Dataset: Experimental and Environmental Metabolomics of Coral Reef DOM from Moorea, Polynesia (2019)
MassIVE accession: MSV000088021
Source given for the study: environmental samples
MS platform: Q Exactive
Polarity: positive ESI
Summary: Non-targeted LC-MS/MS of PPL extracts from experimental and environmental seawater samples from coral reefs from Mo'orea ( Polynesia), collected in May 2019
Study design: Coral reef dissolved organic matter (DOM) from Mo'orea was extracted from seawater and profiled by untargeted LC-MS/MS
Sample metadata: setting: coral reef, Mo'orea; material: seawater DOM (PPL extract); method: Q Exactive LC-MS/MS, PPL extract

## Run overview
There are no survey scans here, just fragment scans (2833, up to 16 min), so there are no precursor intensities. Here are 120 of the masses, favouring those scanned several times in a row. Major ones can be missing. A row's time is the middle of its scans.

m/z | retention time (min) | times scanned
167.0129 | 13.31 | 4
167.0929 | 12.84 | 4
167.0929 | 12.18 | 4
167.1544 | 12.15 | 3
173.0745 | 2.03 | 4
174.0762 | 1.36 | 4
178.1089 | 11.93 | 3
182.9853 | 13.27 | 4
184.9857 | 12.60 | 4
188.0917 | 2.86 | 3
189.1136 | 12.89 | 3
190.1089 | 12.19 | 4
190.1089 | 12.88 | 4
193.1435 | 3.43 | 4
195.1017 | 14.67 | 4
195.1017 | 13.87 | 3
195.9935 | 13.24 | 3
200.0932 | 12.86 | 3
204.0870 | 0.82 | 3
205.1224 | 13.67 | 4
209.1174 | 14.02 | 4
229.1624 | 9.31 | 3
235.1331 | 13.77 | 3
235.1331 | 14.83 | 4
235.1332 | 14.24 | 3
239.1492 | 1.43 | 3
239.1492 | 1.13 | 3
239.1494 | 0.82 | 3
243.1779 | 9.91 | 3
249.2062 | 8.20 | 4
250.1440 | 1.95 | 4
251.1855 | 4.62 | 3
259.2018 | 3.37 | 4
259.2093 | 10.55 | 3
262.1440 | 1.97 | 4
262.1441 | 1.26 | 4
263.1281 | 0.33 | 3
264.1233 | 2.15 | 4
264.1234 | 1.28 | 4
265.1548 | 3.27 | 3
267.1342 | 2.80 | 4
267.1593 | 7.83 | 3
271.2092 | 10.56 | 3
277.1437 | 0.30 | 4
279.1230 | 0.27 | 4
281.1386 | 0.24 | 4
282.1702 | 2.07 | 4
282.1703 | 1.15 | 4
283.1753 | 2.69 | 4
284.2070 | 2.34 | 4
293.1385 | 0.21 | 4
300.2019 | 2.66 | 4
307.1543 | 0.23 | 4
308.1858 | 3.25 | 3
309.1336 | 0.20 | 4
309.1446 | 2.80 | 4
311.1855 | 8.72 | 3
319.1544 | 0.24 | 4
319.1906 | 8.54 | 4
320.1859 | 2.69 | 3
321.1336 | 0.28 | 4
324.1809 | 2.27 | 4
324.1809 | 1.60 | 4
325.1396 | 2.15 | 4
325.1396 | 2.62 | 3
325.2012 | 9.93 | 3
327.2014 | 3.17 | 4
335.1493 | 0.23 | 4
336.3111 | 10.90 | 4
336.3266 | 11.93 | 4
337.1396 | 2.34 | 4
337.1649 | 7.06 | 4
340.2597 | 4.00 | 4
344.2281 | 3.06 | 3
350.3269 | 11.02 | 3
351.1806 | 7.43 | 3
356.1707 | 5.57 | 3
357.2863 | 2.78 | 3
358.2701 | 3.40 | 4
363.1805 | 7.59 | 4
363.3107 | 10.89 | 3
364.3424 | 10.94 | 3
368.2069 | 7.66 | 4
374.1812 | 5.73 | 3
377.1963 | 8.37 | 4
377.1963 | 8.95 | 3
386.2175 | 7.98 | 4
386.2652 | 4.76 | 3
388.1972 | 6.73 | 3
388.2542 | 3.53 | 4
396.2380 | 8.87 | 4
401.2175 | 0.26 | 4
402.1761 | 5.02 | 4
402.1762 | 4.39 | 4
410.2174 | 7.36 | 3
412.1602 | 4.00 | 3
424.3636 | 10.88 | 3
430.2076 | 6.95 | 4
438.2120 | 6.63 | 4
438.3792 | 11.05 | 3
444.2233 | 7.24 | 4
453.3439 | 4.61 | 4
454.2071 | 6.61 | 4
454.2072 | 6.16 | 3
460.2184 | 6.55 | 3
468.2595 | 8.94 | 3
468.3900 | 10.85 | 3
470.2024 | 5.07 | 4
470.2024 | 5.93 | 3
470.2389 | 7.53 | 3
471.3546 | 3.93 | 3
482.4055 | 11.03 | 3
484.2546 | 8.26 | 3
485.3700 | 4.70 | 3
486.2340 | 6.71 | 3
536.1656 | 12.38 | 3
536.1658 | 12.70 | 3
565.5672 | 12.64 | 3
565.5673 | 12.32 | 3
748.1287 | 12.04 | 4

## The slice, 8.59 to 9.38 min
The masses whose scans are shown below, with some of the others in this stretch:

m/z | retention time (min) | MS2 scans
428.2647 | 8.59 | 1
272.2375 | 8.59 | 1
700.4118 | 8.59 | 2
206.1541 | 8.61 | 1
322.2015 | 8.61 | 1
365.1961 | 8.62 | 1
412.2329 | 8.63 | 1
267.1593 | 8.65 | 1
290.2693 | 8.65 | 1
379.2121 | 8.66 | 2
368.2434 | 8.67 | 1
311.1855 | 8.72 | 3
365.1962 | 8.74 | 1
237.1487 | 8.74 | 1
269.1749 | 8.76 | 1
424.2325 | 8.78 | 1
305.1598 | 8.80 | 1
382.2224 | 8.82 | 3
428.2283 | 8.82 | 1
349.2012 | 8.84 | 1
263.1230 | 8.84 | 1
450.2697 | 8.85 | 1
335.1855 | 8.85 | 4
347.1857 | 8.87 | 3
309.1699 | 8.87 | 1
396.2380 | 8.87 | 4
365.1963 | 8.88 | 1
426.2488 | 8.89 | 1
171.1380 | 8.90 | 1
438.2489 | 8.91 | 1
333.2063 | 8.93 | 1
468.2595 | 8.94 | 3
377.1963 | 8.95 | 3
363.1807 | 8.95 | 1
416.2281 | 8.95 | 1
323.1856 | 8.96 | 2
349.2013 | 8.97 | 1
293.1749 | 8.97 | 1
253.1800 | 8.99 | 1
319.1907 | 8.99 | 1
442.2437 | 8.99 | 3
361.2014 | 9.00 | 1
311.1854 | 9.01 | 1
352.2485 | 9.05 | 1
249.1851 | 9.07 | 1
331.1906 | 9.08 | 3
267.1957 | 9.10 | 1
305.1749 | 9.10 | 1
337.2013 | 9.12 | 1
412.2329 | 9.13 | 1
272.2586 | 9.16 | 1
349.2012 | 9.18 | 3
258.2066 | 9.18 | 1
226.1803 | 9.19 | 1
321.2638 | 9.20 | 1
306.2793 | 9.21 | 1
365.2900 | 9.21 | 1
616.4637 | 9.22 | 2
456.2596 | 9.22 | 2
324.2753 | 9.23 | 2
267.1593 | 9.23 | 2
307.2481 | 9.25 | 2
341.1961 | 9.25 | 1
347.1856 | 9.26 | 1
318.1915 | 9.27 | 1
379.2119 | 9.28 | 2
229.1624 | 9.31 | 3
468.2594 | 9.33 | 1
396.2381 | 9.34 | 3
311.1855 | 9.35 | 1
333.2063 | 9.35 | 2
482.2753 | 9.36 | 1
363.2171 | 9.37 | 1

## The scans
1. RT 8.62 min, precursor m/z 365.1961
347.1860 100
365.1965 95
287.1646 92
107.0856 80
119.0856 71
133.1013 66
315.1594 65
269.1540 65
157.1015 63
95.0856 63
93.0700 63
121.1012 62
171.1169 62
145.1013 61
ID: The ion is C20H29O6+. Estimated probability 1.00.
Peaks: 93.0700 C7H9+; 95.0856 C7H11+; 107.0856 C8H11+; 119.0856 C9H11+; 121.1012 C9H13+; 133.1013 C10H13+; 145.1013 C11H13+; 157.1015 C12H13+; 171.1169 C13H15+ (loss of C7H14O6); 269.1540 C18H21O2+; 287.1646 C18H23O3+ (loss of C2H6O3); 315.1594 C19H23O4+; 347.1860 C20H27O5+ (loss of H2O); 365.1965 C20H29O6+ precursor

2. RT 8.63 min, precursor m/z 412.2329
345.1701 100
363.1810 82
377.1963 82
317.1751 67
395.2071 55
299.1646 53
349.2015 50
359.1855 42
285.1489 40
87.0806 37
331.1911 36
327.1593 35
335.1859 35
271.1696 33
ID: Likely formula C21H30O7 ([M+NH4]+, ion C21H34NO7+). Estimated probability 0.96.
Peaks: 87.0806 C5H11O+; 271.1696 C18H23O2+; 285.1489 C18H21O3+; 299.1646 C19H23O3+; 317.1751 C19H25O4+; 327.1593 C20H23O4+; 331.1911 C20H27O4+; 335.1859 C19H27O5+ (loss of C2H7NO2); 345.1701 C20H25O5+; 349.2015 C20H29O5+ (loss of CH5NO2); 359.1855 C21H27O5+ (loss of 2 H2O + NH3); 363.1810 C20H27O6+; 377.1963 C21H29O6+ (loss of H2O + NH3); 395.2071 C21H31O7+ (loss of NH3)

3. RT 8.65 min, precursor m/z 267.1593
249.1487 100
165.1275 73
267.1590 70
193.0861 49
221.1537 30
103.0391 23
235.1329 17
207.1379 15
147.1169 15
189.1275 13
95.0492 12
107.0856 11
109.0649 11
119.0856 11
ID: The ion is C15H23O4+. Estimated probability 1.00.
Peaks: 95.0492 C6H7O+ (loss of C9H16O3); 103.0391 C4H7O3+ (loss of C11H16O); 107.0856 C8H11+ (loss of C7H12O4); 109.0649 C7H9O+ (loss of C8H14O3); 119.0856 C9H11+ (loss of C6H12O4); 147.1169 C11H15+ (loss of C4H8O4); 165.1275 C11H17O+ (loss of C4H6O3); 189.1275 C13H17O+ (loss of C2H6O3); 193.0861 C11H13O3+ (loss of C4H10O); 207.1379 C13H19O2+ (loss of C2H4O2); 221.1537 C14H21O2+ (loss of CH2O2); 235.1329 C14H19O3+ (loss of CH4O); 249.1487 C15H21O3+ (loss of H2O); 267.1590 C15H23O4+ precursor

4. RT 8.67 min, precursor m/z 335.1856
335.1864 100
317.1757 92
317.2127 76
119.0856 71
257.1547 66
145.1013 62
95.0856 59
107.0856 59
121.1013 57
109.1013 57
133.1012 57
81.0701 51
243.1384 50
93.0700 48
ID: The ion is C19H27O5+. Estimated probability 1.00.
Peaks: 81.0701 C6H9+; 93.0700 C7H9+; 95.0856 C7H11+; 107.0856 C8H11+; 109.1013 C8H13+; 119.0856 C9H11+; 121.1013 C9H13+; 133.1012 C10H13+; 145.1013 C11H13+ (loss of C8H14O5); 243.1384 C16H19O2+ (loss of C3H8O3); 257.1547 C17H21O2+ (loss of C2H6O3); 317.1757 C19H25O4+ (loss of H2O); 335.1864 C19H27O5+ precursor

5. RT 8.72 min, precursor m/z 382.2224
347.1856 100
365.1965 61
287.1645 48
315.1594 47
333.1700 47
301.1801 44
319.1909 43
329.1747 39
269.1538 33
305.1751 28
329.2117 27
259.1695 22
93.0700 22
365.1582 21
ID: Likely formula C20H28O6 ([M+NH4]+, ion C20H32NO6+). Estimated probability 0.98.
Peaks: 93.0700 C7H9+; 259.1695 C17H23O2+ (loss of C3H9NO4); 269.1538 C18H21O2+; 287.1645 C18H23O3+; 301.1801 C19H25O3+; 305.1751 C18H25O4+ (loss of C2H7NO2); 315.1594 C19H23O4+; 319.1909 C19H27O4+ (loss of CH5NO2); 329.1747 C20H25O4+ (loss of 2 H2O + NH3); 333.1700 C19H25O5+; 347.1856 C20H27O5+ (loss of H2O + NH3); 365.1965 C20H29O6+ (loss of NH3)

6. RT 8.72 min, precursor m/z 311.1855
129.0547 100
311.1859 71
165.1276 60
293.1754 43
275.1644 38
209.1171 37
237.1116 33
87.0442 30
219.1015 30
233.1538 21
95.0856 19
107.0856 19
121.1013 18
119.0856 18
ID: The ion is C17H27O5+. Estimated probability 1.00.
Peaks: 87.0442 C4H7O2+; 95.0856 C7H11+; 107.0856 C8H11+; 119.0856 C9H11+ (loss of C8H16O5); 121.1013 C9H13+ (loss of C8H14O5); 129.0547 C6H9O3+ (loss of C11H18O2); 165.1276 C11H17O+ (loss of C6H10O4); 209.1171 C12H17O3+ (loss of C5H10O2); 233.1538 C15H21O2+ (loss of C2H6O3); 237.1116 C13H17O4+ (loss of C4H10O); 275.1644 C17H23O3+ (loss of 2 H2O); 293.1754 C17H25O4+ (loss of H2O); 311.1859 C17H27O5+ precursor

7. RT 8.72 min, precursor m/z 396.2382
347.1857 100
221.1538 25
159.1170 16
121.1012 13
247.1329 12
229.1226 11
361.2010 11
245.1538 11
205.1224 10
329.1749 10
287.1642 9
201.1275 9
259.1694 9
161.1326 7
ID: Likely formula C21H30O6 ([M+NH4]+, ion C21H34NO6+). Estimated probability 0.99.
Peaks: 121.1012 C9H13+; 159.1170 C12H15+; 161.1326 C12H17+; 201.1275 C14H17O+ (loss of C7H17NO5); 205.1224 C13H17O2+ (loss of C8H17NO4); 221.1538 C14H21O2+ (loss of C7H13NO4); 245.1538 C16H21O2+ (loss of C5H13NO4); 247.1329 C15H19O3+ (loss of C6H15NO3); 259.1694 C17H23O2+ (loss of C4H11NO4); 287.1642 C18H23O3+; 329.1749 C20H25O4+; 347.1857 C20H27O5+; 361.2010 C21H29O5+ (loss of H2O + NH3)

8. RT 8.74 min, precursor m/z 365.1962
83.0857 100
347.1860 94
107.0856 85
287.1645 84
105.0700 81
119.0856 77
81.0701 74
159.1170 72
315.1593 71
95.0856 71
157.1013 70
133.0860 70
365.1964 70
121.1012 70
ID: The ion is C20H29O6+. Estimated probability 1.00.
Peaks: 81.0701 C6H9+; 83.0857 C6H11+; 95.0856 C7H11+; 105.0700 C8H9+; 107.0856 C8H11+; 119.0856 C9H11+; 121.1012 C9H13+; 133.0860 C6H13O3+; 157.1013 C12H13+; 159.1170 C12H15+; 287.1645 C18H23O3+ (loss of C2H6O3); 315.1593 C19H23O4+; 347.1860 C20H27O5+ (loss of H2O); 365.1964 C20H29O6+ precursor

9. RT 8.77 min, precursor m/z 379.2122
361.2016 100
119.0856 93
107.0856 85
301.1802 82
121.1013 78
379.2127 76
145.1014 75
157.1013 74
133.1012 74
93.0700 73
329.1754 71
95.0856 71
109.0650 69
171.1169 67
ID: The ion is C21H31O6+. Estimated probability 1.00.
Peaks: 93.0700 C7H9+; 95.0856 C7H11+; 107.0856 C8H11+; 109.0650 C7H9O+; 119.0856 C9H11+; 121.1013 C9H13+; 133.1012 C10H13+; 145.1014 C11H13+; 157.1013 C12H13+; 171.1169 C13H15+; 301.1802 C19H25O3+ (loss of C2H6O3); 329.1754 C20H25O4+; 361.2016 C21H29O5+ (loss of H2O); 379.2127 C21H31O6+ precursor

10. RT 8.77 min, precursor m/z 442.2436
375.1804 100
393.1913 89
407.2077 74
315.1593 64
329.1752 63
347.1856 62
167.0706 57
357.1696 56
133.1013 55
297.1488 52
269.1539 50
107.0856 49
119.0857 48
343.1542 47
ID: Likely formula C22H32O8 ([M+NH4]+, ion C22H36NO8+). Estimated probability 0.97.
Peaks: 107.0856 C8H11+; 119.0857 C9H11+; 133.1013 C10H13+; 167.0706 C9H11O3+; 297.1488 C19H21O3+; 315.1593 C19H23O4+; 329.1752 C20H25O4+; 343.1542 C20H23O5+; 347.1856 C20H27O5+; 357.1696 C21H25O5+; 375.1804 C21H27O6+; 393.1913 C21H29O7+; 407.2077 C22H31O7+ (loss of H2O + NH3)

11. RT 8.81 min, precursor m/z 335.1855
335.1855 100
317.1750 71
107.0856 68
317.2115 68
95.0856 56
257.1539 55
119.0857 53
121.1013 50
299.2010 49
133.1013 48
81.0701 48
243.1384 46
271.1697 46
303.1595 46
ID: The ion is C19H27O5+. Estimated probability 0.99.
Peaks: 81.0701 C6H9+; 95.0856 C7H11+; 107.0856 C8H11+; 119.0857 C9H11+; 121.1013 C9H13+; 133.1013 C10H13+; 243.1384 C16H19O2+ (loss of C3H8O3); 257.1539 C17H21O2+ (loss of C2H6O3); 271.1697 C18H23O2+ (loss of CH2O2 + H2O); 303.1595 C18H23O4+ (loss of CH4O); 317.1750 C19H25O4+ (loss of H2O); 335.1855 C19H27O5+ precursor

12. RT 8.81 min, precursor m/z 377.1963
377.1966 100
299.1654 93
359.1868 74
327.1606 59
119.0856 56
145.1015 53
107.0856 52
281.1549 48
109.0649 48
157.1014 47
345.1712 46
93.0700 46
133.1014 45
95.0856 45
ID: The ion is C21H29O6+. Estimated probability 1.00. Likely class: Prenol lipids.
Peaks: 93.0700 C7H9+; 95.0856 C7H11+; 107.0856 C8H11+; 109.0649 C7H9O+; 119.0856 C9H11+; 133.1014 C10H13+; 145.1015 C11H13+; 157.1014 C12H13+; 281.1549 C19H21O2+; 299.1654 C19H23O3+ (loss of C2H6O3); 327.1606 C20H23O4+; 345.1712 C20H25O5+ (loss of CH4O); 359.1868 C21H27O5+ (loss of H2O); 377.1966 C21H29O6+ precursor

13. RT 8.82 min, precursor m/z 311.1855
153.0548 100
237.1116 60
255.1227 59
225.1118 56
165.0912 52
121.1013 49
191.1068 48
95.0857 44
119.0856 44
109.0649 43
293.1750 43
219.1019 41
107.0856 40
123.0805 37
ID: The ion is C17H27O5+. Estimated probability 0.99.
Peaks: 95.0857 C7H11+; 107.0856 C8H11+; 109.0649 C7H9O+; 119.0856 C9H11+ (loss of C8H16O5); 121.1013 C9H13+ (loss of C8H14O5); 123.0805 C8H11O+ (loss of C9H16O4); 153.0548 C8H9O3+ (loss of C9H18O2); 165.0912 C10H13O2+ (loss of C7H14O3); 191.1068 C12H15O2+ (loss of C5H12O3); 225.1118 C12H17O4+ (loss of C5H10O); 237.1116 C13H17O4+ (loss of C4H10O); 255.1227 C13H19O5+ (loss of C4H8); 293.1750 C17H25O4+ (loss of H2O)

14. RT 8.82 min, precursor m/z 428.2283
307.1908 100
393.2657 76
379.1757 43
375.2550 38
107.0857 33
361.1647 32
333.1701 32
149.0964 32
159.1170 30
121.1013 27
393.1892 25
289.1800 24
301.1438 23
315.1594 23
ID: Likely formula C21H30O8 ([M+NH4]+, ion C21H34NO8+). Estimated probability 0.96.
Peaks: 107.0857 C8H11+; 121.1013 C9H13+; 149.0964 C10H13O+; 159.1170 C12H15+; 289.1800 C18H25O3+ (loss of C3H9NO5); 301.1438 C18H21O4+; 307.1908 C18H27O4+ (loss of C3H7NO4); 315.1594 C19H23O4+; 333.1701 C19H25O5+; 361.1647 C20H25O6+; 379.1757 C20H27O7+

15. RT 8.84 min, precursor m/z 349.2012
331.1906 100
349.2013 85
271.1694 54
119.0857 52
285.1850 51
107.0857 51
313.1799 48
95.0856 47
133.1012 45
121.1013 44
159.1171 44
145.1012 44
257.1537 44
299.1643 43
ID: The ion is C20H29O5+. Estimated probability 1.00.
Peaks: 95.0856 C7H11+; 107.0857 C8H11+; 119.0857 C9H11+; 121.1013 C9H13+; 133.1012 C10H13+; 145.1012 C11H13+; 159.1171 C12H15+ (loss of C8H14O5); 257.1537 C17H21O2+ (loss of C3H8O3); 271.1694 C18H23O2+ (loss of C2H6O3); 285.1850 C19H25O2+ (loss of CH2O2 + H2O); 299.1643 C19H23O3+; 313.1799 C20H25O3+ (loss of 2 H2O); 331.1906 C20H27O4+ (loss of H2O); 349.2013 C20H29O5+ precursor

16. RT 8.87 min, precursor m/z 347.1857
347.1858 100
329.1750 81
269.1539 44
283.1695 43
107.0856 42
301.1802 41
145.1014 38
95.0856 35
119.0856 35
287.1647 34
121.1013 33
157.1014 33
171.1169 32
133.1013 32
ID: The ion is C20H27O5+. Estimated probability 1.00.
Peaks: 95.0856 C7H11+; 107.0856 C8H11+; 119.0856 C9H11+; 121.1013 C9H13+; 133.1013 C10H13+; 145.1014 C11H13+; 157.1014 C12H13+ (loss of C8H14O5); 171.1169 C13H15+ (loss of C7H12O5); 269.1539 C18H21O2+ (loss of C2H6O3); 283.1695 C19H23O2+ (loss of CH2O2 + H2O); 287.1647 C18H23O3+ (loss of C2H4O2); 301.1802 C19H25O3+ (loss of CH2O2); 329.1750 C20H25O4+ (loss of H2O); 347.1858 C20H27O5+ precursor

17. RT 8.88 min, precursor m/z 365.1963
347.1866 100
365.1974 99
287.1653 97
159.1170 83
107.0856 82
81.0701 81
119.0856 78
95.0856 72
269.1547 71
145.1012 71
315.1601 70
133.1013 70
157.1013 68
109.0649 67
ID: The ion is C20H29O6+. Estimated probability 1.00.
Peaks: 81.0701 C6H9+; 95.0856 C7H11+; 107.0856 C8H11+; 109.0649 C7H9O+; 119.0856 C9H11+; 133.1013 C10H13+; 145.1012 C11H13+; 157.1013 C12H13+; 159.1170 C12H15+; 269.1547 C18H21O2+; 287.1653 C18H23O3+ (loss of C2H6O3); 315.1601 C19H23O4+; 347.1866 C20H27O5+ (loss of H2O); 365.1974 C20H29O6+ precursor

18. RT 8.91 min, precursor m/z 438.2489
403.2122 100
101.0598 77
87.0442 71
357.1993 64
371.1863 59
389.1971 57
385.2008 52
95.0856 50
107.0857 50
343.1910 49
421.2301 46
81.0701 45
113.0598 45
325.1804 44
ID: Likely formula C23H32O7 ([M+NH4]+, ion C23H36NO7+). Estimated probability 0.96.
Peaks: 81.0701 C6H9+; 87.0442 C4H7O2+; 95.0856 C7H11+; 101.0598 C5H9O2+; 107.0857 C8H11+; 113.0598 C6H9O2+; 325.1804 C21H25O3+; 343.1910 C21H27O4+; 371.1863 C22H27O5+; 385.2008 C23H29O5+ (loss of 2 H2O + NH3); 389.1971 C22H29O6+; 403.2122 C23H31O6+ (loss of H2O + NH3)

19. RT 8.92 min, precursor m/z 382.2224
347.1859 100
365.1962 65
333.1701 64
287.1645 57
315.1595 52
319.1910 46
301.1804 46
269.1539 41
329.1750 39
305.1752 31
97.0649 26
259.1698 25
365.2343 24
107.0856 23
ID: Likely formula C20H28O6 ([M+NH4]+, ion C20H32NO6+). Estimated probability 0.98.
Peaks: 97.0649 C6H9O+; 107.0856 C8H11+; 259.1698 C17H23O2+ (loss of C3H9NO4); 269.1539 C18H21O2+; 287.1645 C18H23O3+; 301.1804 C19H25O3+; 305.1752 C18H25O4+ (loss of C2H7NO2); 315.1595 C19H23O4+; 319.1910 C19H27O4+ (loss of CH5NO2); 329.1750 C20H25O4+ (loss of 2 H2O + NH3); 333.1701 C19H25O5+; 347.1859 C20H27O5+ (loss of H2O + NH3); 365.1962 C20H29O6+ (loss of NH3)

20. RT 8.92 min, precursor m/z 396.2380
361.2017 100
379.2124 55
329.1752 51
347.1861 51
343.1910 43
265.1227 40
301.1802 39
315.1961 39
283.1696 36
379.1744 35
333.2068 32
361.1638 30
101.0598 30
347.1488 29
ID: Likely formula C21H30O6 ([M+NH4]+, ion C21H34NO6+). Estimated probability 0.95.
Peaks: 101.0598 C5H9O2+; 265.1227 C18H17O2+; 283.1696 C19H23O2+; 301.1802 C19H25O3+; 315.1961 C20H27O3+; 329.1752 C20H25O4+; 333.2068 C20H29O4+ (loss of CH5NO2); 343.1910 C21H27O4+ (loss of 2 H2O + NH3); 347.1861 C20H27O5+; 361.2017 C21H29O5+ (loss of H2O + NH3); 379.2124 C21H31O6+ (loss of NH3)

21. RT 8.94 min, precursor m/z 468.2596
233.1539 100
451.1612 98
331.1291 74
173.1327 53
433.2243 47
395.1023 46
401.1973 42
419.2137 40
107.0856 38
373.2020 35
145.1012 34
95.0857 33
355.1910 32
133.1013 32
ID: Likely formula C24H34O8 ([M+NH4]+, ion C24H38NO8+). Estimated probability 0.94.
Peaks: 95.0857 C7H11+; 107.0856 C8H11+; 133.1013 C10H13+; 145.1012 C11H13+; 173.1327 C13H17+; 233.1539 C15H21O2+; 355.1910 C22H27O4+; 373.2020 C22H29O5+; 401.1973 C23H29O6+

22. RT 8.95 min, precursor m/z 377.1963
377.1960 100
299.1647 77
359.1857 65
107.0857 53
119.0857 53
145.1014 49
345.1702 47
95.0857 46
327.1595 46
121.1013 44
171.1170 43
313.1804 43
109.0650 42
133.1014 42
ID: The ion is C21H29O6+. Estimated probability 1.00. Likely class: Prenol lipids.
Peaks: 95.0857 C7H11+; 107.0857 C8H11+; 109.0650 C7H9O+; 119.0857 C9H11+; 121.1013 C9H13+; 133.1014 C10H13+; 145.1014 C11H13+; 171.1170 C13H15+; 299.1647 C19H23O3+ (loss of C2H6O3); 313.1804 C20H25O3+ (loss of CH2O2 + H2O); 327.1595 C20H23O4+; 345.1702 C20H25O5+ (loss of CH4O); 359.1857 C21H27O5+ (loss of H2O); 377.1960 C21H29O6+ precursor

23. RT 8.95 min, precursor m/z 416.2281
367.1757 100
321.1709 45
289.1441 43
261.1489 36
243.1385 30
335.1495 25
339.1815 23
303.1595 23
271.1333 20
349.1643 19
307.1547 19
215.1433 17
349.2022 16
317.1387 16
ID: Likely formula C20H30O8 ([M+NH4]+, ion C20H34NO8+). Estimated probability 0.99.
Peaks: 215.1433 C15H19O+; 271.1333 C17H19O3+; 289.1441 C17H21O4+; 303.1595 C18H23O4+; 307.1547 C17H23O5+; 317.1387 C18H21O5+; 321.1709 C18H25O5+; 335.1495 C18H23O6+; 339.1815 C18H27O6+ (loss of C2H7NO2); 349.1643 C19H25O6+; 367.1757 C19H27O7+

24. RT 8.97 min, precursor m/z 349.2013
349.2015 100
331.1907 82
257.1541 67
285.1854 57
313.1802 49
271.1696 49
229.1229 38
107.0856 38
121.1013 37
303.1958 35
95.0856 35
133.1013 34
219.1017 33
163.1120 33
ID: The ion is C20H29O5+. Estimated probability 1.00.
Peaks: 95.0856 C7H11+; 107.0856 C8H11+; 121.1013 C9H13+; 133.1013 C10H13+; 163.1120 C11H15O+ (loss of C9H14O4); 219.1017 C13H15O3+ (loss of C7H14O2); 229.1229 C15H17O2+ (loss of C5H12O3); 257.1541 C17H21O2+ (loss of C3H8O3); 271.1696 C18H23O2+ (loss of C2H6O3); 285.1854 C19H25O2+ (loss of CH2O2 + H2O); 303.1958 C19H27O3+ (loss of CH2O2); 313.1802 C20H25O3+ (loss of 2 H2O); 331.1907 C20H27O4+ (loss of H2O); 349.2015 C20H29O5+ precursor

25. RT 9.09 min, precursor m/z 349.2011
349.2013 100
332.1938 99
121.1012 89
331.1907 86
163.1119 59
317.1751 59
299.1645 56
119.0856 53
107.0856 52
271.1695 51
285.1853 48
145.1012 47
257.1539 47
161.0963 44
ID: Likely formula C20H28O5 ([M+H]+, ion C20H29O5+). Estimated probability 0.77.
Chance of each structure for C20H28O5 [M+H]+: Tricholomalide A, C=C1COC2C3C(=O)CC(C(C)C)C3(C)CC3OC(=O)CC3(C)C12O: 0.06; COC12CC(=O)C(C)=C(C(O)C(=O)C3CCC4OCC4C3C1)C2(C)C: 0.04; something else: 0.90
Peaks: 107.0856 C8H11+; 119.0856 C9H11+; 121.1012 C9H13+; 145.1012 C11H13+; 161.0963 C11H13O+ (loss of C9H16O4); 163.1119 C11H15O+ (loss of C9H14O4); 257.1539 C17H21O2+ (loss of C3H8O3); 271.1695 C18H23O2+ (loss of C2H6O3); 285.1853 C19H25O2+ (loss of CH2O2 + H2O); 299.1645 C19H23O3+; 317.1751 C19H25O4+ (loss of CH4O); 331.1907 C20H27O4+ (loss of H2O); 349.2013 C20H29O5+ precursor

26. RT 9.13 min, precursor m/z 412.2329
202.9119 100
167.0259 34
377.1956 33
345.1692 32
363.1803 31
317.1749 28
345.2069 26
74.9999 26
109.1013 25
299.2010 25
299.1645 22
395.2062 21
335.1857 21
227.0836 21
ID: Likely formula C21H30O7 ([M+NH4]+, ion C21H34NO7+). Estimated probability 0.97.
Peaks: 109.1013 C8H13+; 299.1645 C19H23O3+; 299.2010 C20H27O2+; 317.1749 C19H25O4+; 335.1857 C19H27O5+ (loss of C2H7NO2); 345.1692 C20H25O5+; 363.1803 C20H27O6+; 377.1956 C21H29O6+ (loss of H2O + NH3); 395.2062 C21H31O7+ (loss of NH3)

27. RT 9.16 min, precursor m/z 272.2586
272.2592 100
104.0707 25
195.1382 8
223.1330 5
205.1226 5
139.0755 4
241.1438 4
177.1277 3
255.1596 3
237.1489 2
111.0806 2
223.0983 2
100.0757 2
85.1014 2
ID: Likely formula C16H33NO2 ([M+H]+, ion C16H34NO2+).

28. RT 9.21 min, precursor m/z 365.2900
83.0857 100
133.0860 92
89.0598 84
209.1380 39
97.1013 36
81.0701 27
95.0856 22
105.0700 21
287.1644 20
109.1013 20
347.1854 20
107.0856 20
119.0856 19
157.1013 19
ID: Best ion formula, uncertain: C19H41O6+. Estimated probability 0.57.
Chance of each structure for C19H40O6 [M+H]+: CCCCCCCCCC(O)COCCOCCOCCOCCO: 0.13; 3,6,9,12,15-Pentaoxatetracosan-1-ol, CCCCCCCCCOCCOCCOCCOCCOCCO: 0.07; COC(CCO)C(C)C(O)CCC(C)C(OC)C(C)C(O)C(C)CO: 0.05; CCCCCC(C)CCOCCOCCOCCOCCOCCO: 0.04; something else: 0.71
Peaks: 81.0701 C6H9+; 83.0857 C6H11+; 89.0598 C4H9O2+; 95.0856 C7H11+; 97.1013 C7H13+; 105.0700 C8H9+; 107.0856 C8H11+; 109.1013 C8H13+; 119.0856 C9H11+; 133.0860 C6H13O3+; 157.1013 C12H13+; 209.1380 C9H21O5+ (loss of C10H20O)

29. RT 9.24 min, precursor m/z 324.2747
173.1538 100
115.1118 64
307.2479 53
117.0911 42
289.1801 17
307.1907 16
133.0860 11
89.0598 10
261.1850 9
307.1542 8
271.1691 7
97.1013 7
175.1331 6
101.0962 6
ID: Precursor loses NH3 to 307.2479. Low-mass fragments fit 117.0911 C6H13O2+, 115.1118 C7H15O+, 101.0962 C6H13O+, 97.1013 C7H13+, 89.0598 C4H9O2+.

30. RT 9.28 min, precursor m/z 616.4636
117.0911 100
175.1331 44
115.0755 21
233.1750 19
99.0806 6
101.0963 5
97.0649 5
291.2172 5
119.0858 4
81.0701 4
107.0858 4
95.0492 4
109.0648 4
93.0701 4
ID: Tentatively PPG (10), CC(O)COC(C)COC(C)COC(C)COC(C)COC(C)COC(C)COC(C)COC(C)COC(C)CO (C30H62O11, [M+NH4]+). Estimated probability 0.67.
Chance of each structure for C30H62O11 [M+NH4]+: PPG (10), CC(O)COC(C)COC(C)COC(C)COC(C)COC(C)COC(C)COC(C)COC(C)COC(C)CO: 0.67; CC(O)COC(C)COC(C)COC(C)COC(C)COCC(C)OCC(C)OCC(C)OCC(C)OCC(C)O: 0.07; something else: 0.26
Peaks: 81.0701 C6H9+; 95.0492 C6H7O+; 97.0649 C6H9O+; 99.0806 C6H11O+; 101.0963 C6H13O+; 107.0858 C8H11+; 115.0755 C6H11O2+; 117.0911 C6H13O2+; 119.0858 C9H11+; 175.1331 C9H19O3+; 233.1750 C12H25O4+; 291.2172 C15H31O5+

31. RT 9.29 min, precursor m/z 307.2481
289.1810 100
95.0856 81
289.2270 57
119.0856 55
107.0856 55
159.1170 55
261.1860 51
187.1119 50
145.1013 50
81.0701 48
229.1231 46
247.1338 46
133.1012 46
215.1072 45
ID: Likely formula C16H34O5 ([M+H]+, ion C16H35O5+). This scan alone may not settle the call. Estimated probability 0.91.
Chance of each structure for C16H34O5 [M+H]+: CCCCOCC(C)OCC(C)OCC(C)OCC(C)O: 0.08; 2-[2-[2-(2-butoxypropoxy)propoxy]propoxy]propan-1-ol, CCCCOC(C)COC(C)COC(C)COC(C)CO: 0.03; something else: 0.89
Peaks: 81.0701 C6H9+; 95.0856 C7H11+; 107.0856 C8H11+; 119.0856 C9H11+; 133.1012 C10H13+; 145.1013 C11H13+; 159.1170 C12H15+

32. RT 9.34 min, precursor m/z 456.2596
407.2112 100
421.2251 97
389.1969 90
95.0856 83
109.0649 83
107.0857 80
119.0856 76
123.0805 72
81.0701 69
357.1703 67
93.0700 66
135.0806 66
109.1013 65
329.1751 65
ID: Likely formula C23H34O8 ([M+NH4]+, ion C23H38NO8+). Estimated probability 0.97.
Peaks: 81.0701 C6H9+; 93.0700 C7H9+; 95.0856 C7H11+; 107.0857 C8H11+; 109.0649 C7H9O+; 109.1013 C8H13+; 119.0856 C9H11+; 123.0805 C8H11O+; 135.0806 C9H11O+; 329.1751 C20H25O4+; 357.1703 C21H25O5+; 389.1969 C22H29O6+

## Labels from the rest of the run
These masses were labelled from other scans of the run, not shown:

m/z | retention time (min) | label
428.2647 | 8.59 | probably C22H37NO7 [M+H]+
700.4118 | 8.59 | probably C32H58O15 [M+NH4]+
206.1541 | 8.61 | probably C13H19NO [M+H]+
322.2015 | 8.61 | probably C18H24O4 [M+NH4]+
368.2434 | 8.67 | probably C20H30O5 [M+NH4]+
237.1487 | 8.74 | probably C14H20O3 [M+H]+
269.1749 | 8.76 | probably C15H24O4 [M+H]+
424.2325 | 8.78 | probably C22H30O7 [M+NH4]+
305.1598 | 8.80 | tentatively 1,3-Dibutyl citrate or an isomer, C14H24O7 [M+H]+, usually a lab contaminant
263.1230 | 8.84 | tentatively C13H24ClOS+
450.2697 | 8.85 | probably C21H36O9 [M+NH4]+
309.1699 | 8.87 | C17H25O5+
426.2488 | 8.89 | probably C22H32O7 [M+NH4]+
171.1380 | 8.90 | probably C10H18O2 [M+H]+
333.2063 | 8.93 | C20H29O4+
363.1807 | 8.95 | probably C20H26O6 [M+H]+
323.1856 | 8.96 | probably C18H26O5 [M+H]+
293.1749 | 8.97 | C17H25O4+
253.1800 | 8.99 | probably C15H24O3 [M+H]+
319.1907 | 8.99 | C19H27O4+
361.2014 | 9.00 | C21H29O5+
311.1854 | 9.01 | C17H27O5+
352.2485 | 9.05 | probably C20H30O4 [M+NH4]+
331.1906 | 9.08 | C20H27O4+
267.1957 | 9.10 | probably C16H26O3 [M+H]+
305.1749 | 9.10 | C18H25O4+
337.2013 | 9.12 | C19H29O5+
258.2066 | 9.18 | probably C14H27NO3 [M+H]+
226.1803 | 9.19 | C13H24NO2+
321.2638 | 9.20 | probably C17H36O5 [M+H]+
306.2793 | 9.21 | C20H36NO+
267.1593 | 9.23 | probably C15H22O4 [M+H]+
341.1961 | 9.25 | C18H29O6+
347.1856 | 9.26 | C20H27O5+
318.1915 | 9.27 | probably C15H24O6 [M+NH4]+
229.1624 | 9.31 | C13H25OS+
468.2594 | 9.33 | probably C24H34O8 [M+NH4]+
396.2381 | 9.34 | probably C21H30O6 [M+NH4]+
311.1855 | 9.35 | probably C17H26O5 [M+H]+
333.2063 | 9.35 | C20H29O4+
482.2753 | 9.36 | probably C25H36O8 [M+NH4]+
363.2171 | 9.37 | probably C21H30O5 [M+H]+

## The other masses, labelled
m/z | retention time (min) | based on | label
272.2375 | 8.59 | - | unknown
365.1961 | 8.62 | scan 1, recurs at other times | C20H29O6+ (perhaps background, or a peak's tail)
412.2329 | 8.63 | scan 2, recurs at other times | probably C21H30O7 [M+NH4]+ (perhaps background, or a peak's tail)
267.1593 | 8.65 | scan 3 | C15H23O4+
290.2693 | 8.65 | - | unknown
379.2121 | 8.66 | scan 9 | C21H31O6+
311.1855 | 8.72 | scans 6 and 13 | C17H27O5+
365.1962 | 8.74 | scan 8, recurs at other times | C20H29O6+ (perhaps background, or a peak's tail)
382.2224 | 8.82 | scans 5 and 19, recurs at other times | probably C20H28O6 [M+NH4]+ (perhaps background, or a peak's tail)
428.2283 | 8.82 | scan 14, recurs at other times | probably C21H30O8 [M+NH4]+ (perhaps background, or a peak's tail)
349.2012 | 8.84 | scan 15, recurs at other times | C20H29O5+ (perhaps background, or a peak's tail)
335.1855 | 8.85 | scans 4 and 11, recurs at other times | C19H27O5+ (perhaps background, or a peak's tail)
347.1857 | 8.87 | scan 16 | C20H27O5+
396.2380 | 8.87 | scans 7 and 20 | probably C21H30O6 [M+NH4]+
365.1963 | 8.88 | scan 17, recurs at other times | C20H29O6+ (perhaps background, or a peak's tail)
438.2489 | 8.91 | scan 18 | probably C23H32O7 [M+NH4]+
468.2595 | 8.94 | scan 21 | probably C24H34O8 [M+NH4]+
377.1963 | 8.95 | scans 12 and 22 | C21H29O6+
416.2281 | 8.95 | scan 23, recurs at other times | probably C20H30O8 [M+NH4]+ (perhaps background, or a peak's tail)
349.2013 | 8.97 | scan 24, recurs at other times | C20H29O5+ (perhaps background, or a peak's tail)
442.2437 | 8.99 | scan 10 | probably C22H32O8 [M+NH4]+
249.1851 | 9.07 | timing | probably [M+H-H2O]+ of the molecule that gives 267.1957 (C16H26O3)
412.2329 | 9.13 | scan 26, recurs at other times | probably C21H30O7 [M+NH4]+ (perhaps background, or a peak's tail)
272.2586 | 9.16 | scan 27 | probably C16H33NO2 [M+H]+
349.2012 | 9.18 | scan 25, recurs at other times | probably C20H28O5 [M+H]+ (perhaps background, or a peak's tail)
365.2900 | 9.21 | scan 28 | tentatively C19H41O6+
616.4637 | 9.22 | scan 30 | tentatively PPG (10), C30H62O11 [M+NH4]+, usually a lab contaminant
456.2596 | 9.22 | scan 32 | probably C23H34O8 [M+NH4]+
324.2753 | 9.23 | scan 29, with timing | probably [M+NH4]+ of the molecule that gives 307.2481 (C16H34O5)
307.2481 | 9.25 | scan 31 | probably C16H34O5 [M+H]+
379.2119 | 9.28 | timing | probably [M+H]+ of the molecule that gives 396.2381 (C21H30O6)

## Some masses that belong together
- At 9.10 min, 2 masses probably come from one molecule, C16H26O3: 267.1957 [M+H]+ and 249.1851 [M+H-H2O]+.
- At 9.25 min, 2 masses probably come from one molecule, C16H34O5: 307.2481 [M+H]+ and 324.2753 [M+NH4]+.
- At 9.34 min, 2 masses probably come from one molecule, C21H30O6: 396.2381 [M+NH4]+ and 379.2119 [M+H]+.